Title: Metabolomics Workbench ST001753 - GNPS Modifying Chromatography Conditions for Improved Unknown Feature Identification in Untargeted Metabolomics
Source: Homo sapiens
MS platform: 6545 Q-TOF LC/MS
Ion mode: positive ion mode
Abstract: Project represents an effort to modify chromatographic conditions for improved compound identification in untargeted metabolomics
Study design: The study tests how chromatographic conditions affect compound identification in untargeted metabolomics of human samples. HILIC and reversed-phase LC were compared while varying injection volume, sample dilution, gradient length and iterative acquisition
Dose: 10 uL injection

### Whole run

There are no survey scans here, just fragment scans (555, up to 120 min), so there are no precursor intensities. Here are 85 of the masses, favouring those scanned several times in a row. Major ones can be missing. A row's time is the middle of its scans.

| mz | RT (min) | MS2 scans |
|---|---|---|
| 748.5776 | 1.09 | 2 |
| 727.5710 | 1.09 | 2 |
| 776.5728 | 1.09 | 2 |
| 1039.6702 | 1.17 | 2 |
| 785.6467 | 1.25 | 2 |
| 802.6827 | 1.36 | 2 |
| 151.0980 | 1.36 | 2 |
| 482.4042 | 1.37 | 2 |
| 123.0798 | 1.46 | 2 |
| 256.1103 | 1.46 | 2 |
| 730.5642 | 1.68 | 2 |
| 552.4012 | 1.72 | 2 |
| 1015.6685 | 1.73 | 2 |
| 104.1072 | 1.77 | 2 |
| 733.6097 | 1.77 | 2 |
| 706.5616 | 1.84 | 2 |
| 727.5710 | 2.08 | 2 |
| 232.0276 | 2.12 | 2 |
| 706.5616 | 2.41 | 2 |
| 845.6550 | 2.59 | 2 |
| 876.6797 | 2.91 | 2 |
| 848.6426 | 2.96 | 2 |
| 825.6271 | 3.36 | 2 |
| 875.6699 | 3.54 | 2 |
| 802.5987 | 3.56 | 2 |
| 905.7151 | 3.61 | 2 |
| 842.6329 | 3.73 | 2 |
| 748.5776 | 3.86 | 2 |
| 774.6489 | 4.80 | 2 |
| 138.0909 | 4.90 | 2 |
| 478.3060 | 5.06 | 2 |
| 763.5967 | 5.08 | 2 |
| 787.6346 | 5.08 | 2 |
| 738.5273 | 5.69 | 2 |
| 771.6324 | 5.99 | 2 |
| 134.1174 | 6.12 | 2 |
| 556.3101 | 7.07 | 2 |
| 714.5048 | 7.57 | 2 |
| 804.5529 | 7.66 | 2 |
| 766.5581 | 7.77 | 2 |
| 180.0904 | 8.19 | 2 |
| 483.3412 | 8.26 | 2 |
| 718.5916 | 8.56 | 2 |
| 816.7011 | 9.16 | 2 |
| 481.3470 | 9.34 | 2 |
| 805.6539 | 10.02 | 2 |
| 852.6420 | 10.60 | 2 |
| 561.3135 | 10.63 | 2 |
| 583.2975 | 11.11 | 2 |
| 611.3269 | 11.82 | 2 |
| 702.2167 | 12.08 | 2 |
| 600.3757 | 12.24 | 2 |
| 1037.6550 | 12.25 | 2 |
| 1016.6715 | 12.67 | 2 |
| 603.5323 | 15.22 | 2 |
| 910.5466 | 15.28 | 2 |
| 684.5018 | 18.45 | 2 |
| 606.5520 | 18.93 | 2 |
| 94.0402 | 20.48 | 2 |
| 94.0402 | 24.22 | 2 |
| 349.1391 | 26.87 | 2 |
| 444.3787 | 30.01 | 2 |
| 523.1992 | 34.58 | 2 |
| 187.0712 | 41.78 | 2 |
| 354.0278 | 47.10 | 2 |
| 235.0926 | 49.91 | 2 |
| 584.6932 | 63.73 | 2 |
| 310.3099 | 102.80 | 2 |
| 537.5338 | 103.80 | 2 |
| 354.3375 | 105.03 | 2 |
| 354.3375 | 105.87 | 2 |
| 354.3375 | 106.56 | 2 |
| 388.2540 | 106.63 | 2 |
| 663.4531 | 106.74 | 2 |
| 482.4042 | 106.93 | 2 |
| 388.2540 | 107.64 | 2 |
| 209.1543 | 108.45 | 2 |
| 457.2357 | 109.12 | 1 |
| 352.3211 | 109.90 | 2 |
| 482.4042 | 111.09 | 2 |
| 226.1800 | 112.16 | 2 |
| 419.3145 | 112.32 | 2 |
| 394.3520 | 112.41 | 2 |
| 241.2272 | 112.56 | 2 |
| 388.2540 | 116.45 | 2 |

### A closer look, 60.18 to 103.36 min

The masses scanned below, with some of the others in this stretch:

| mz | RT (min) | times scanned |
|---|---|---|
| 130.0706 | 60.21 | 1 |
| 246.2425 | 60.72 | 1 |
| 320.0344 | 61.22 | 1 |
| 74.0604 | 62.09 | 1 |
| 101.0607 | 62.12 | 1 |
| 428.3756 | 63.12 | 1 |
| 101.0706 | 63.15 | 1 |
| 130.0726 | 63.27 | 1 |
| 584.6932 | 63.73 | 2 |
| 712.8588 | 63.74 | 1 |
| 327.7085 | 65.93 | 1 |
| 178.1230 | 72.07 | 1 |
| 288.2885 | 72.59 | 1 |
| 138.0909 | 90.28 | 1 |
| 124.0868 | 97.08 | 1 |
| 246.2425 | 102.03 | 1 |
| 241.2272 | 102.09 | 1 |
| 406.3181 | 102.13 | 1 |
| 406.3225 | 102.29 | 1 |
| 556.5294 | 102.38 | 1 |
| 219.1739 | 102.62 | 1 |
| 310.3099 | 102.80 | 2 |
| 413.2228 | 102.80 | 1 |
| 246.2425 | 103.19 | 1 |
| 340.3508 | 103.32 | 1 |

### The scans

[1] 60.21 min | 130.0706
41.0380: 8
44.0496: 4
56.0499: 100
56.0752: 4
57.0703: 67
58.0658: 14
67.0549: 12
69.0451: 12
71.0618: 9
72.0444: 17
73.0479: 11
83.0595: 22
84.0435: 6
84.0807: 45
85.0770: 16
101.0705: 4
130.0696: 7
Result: By mass alone: 67.0549 C5H7+, 58.0658 C3H8N+, 57.0703 C4H9+, 56.0499 C3H6N+.

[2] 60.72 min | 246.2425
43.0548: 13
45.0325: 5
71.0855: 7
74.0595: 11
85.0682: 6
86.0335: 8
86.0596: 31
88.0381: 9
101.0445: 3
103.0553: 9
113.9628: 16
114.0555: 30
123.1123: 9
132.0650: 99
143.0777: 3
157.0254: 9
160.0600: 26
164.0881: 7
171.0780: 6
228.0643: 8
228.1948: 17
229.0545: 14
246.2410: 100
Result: By mass alone: 74.0595 C3H8NO+, 71.0855 C5H11+, 45.0325 C2H5O+, 43.0548 C3H7+.

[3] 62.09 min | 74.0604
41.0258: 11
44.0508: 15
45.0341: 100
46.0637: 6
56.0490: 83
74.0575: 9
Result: Ion C3H8NO+, likely [M+H]+ of C3H7NO; structure open.
Annotated peaks:
- 45.0341 = C2H5O+ loss of CH3N
- 56.0490 = C3H6N+ loss of H2O

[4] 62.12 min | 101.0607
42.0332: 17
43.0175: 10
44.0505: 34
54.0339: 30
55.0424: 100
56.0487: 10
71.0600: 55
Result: By mass alone: 44.0505 C2H6N+, 43.0175 C2H3O+.

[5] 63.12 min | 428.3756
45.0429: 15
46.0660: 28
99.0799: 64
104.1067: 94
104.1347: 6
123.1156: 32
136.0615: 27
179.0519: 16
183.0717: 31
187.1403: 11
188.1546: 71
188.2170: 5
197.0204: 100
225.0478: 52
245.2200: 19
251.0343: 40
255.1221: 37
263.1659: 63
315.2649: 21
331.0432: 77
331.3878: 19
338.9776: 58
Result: By mass alone: 104.1067 C5H14NO+, 46.0660 C2H8N+. Often a marker: 104.1067 (choline); isomers are possible.

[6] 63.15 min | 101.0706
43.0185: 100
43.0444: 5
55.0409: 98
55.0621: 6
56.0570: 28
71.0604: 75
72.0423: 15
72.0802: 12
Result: Ion C4H9N2O+, likely [M+H]+ of C4H8N2O; structure open.
Annotated peaks:
- 43.0185 = C2H3O+ loss of C2H6N2
- 71.0604 = C3H7N2+ loss of CH2O

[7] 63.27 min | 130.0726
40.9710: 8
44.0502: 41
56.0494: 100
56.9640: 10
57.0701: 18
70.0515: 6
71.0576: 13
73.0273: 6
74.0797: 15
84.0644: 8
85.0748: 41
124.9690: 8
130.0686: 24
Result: By mass alone: 85.0748 C4H9N2+, 73.0273 C3H5O2+, 57.0701 C4H9+, 56.0494 C3H6N+.

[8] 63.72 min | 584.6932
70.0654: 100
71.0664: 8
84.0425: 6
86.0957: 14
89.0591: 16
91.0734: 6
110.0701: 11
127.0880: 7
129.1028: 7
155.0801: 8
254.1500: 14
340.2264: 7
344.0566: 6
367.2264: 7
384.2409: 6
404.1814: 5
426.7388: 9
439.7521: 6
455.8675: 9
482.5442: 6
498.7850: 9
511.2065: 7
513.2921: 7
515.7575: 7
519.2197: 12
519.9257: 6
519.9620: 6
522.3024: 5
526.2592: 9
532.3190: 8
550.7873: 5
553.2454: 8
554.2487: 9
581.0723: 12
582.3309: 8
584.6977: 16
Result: By mass alone: 129.1028 C6H13N2O+, 89.0591 C4H9O2+, 86.0957 C5H12N+, 70.0654 C4H8N+. Often a marker: 89.0591 (polyethylene glycol unit), 70.0654 (proline immonium); isomers are possible.

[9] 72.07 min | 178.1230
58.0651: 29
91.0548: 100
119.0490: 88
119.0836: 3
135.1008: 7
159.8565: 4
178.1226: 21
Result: Composition C11H16NO+; not identified further.
Annotated peaks:
- 58.0651 = C3H8N+ loss of C8H8O
- 91.0548 = C7H7+ loss of C4H9NO
- 119.0490 = C8H7O+ loss of C3H9N
- 178.1226 = C11H16NO+ precursor
Ranked candidates for C11H16NO [M]+:
- (3-formylphenyl)methyl-trimethylazanium, C[N+](C)(C)Cc1cccc(C=O)c1 (34%)
- (2-formylphenyl)methyl-trimethylazanium, C[N+](C)(C)Cc1ccccc1C=O (27%)
- trimethyl(phenacyl)azanium, C[N+](C)(C)CC(=O)c1ccccc1 (16%)
- (4-formylphenyl)methyl-trimethylazanium, C[N+](C)(C)Cc1ccc(C=O)cc1 (4%)
- none of these (19%)

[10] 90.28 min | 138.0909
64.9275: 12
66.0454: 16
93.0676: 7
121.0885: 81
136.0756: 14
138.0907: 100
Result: Ion C8H12NO+, likely [M+H]+ of C8H11NO; structure open.
Annotated peaks:
- 121.0885 = C8H11N+•
- 138.0907 = C8H12NO+ precursor
Ranked candidates:
- CC1=CCC(C=NO)=CC1 as [M+H]+ (28%)
- 1-hydroxy-2,3,4-trimethylpyridin-1-ium, Cc1cc[n+](O)c(C)c1C as [M]+ (6%)
- none of these (66%)

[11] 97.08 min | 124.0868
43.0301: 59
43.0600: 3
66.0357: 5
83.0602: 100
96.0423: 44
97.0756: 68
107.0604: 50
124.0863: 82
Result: Composition C6H10N3+; not identified further.
Annotated peaks:
- 83.0602 = C4H7N2+ loss of C2H3N
- 97.0756 = C5H9N2+ loss of HCN
- 107.0604 = C6H7N2+ loss of NH3
- 124.0863 = C6H10N3+ precursor

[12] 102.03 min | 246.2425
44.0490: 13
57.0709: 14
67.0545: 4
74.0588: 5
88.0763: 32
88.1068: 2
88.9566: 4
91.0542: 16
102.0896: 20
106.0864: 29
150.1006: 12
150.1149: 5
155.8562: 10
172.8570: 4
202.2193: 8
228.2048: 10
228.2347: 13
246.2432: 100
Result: Ion C14H32NO2+, likely [M+H]+ of C14H31NO2; structure open.

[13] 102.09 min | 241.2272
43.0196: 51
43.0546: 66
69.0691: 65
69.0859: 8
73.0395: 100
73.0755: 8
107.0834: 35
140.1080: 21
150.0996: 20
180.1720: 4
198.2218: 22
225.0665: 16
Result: Ion C14H29N2O+, likely [M+H]+ of C14H28N2O; structure open.
Annotated peaks:
- 43.0546 = C3H7+ loss of C11H22N2O
- 69.0691 = C5H9+ loss of C9H20N2O
- 73.0395 = C2H5N2O+ loss of C12H24
- 73.0755 = C3H9N2+ loss of C11H20O
- 140.1080 = C8H14NO+ loss of C6H15N
- 198.2218 = C13H28N+ loss of HNCO

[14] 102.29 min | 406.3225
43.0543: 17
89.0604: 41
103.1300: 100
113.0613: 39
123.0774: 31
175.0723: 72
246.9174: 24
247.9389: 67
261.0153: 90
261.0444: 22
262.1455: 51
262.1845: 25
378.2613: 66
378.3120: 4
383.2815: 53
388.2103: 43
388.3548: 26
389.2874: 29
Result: By mass alone: 89.0604 C4H9O2+, 43.0543 C3H7+. Often a marker: 89.0604 (polyethylene glycol unit); isomers are possible.

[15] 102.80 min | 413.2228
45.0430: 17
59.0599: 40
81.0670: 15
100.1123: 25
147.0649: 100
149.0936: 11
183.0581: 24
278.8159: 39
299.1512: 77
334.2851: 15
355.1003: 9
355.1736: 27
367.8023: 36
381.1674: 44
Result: By mass alone: 100.1123 C6H14N+, 59.0599 C2H7N2+.

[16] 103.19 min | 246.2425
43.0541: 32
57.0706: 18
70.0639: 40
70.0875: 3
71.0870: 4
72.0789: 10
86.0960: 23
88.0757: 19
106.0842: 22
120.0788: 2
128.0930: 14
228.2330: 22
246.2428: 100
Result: Composition C14H32NO2+; not identified further.
Annotated peaks:
- 43.0541 = C3H7+
- 57.0706 = C4H9+ loss of C10H23NO2
- 70.0639 = C4H8N+
- 86.0960 = C5H12N+ loss of C9H20O2
- 88.0757 = C4H10NO+ loss of C10H22O
- 228.2330 = C14H30NO+ loss of H2O
- 246.2428 = C14H32NO2+ precursor
Ranked candidates:
- 2-[decyl(2-hydroxyethyl)amino]ethanol, CCCCCCCCCCN(CCO)CCO as [M+H]+ (31%)
- Myristic acid, CCCCCCCCCCCCCC(=O)O as [M+NH4]+ (17%)
- 2-[2-hydroxyethyl(8-methylnonyl)amino]ethanol, CC(C)CCCCCCCN(CCO)CCO as [M+H]+ (3%)
- none of these (49%)

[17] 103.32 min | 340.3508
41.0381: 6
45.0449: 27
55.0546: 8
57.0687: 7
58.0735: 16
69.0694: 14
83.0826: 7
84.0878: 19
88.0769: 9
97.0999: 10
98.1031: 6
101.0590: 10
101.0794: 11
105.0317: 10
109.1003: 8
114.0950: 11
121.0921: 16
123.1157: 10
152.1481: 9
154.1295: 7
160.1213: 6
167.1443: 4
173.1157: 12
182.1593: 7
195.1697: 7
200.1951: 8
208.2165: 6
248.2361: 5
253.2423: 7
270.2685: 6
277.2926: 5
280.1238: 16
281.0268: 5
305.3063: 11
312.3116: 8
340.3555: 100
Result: By mass alone: 97.0999 C7H13+, 69.0694 C5H9+, 57.0687 C4H9+, 55.0546 C4H7+, 41.0381 C3H5+.

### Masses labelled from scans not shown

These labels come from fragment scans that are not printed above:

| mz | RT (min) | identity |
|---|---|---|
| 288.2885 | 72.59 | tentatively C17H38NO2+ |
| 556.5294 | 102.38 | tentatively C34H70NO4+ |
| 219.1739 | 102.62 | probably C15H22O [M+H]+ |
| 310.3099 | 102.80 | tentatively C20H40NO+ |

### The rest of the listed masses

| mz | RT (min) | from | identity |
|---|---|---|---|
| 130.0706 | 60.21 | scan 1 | unassigned |
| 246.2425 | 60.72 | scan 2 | unassigned |
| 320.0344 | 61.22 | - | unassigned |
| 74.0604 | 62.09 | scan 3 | probably C3H7NO [M+H]+ |
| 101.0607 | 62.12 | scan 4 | unassigned |
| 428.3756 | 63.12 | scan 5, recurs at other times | unassigned (perhaps background, or a peak's tail) |
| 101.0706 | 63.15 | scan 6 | probably C4H8N2O [M+H]+ |
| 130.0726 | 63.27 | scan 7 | unassigned |
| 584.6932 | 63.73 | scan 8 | unassigned |
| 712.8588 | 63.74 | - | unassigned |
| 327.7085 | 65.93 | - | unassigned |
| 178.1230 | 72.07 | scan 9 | C11H16NO+ |
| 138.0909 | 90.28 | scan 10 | probably C8H11NO [M+H]+ |
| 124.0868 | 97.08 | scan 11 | C6H10N3+ |
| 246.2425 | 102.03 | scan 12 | probably C14H31NO2 [M+H]+ |
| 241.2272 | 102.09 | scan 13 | probably C14H28N2O [M+H]+ |
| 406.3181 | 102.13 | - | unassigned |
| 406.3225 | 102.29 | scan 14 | unassigned |
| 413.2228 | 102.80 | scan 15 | unassigned |
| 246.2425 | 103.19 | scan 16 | C14H32NO2+ |
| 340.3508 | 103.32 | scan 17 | unassigned |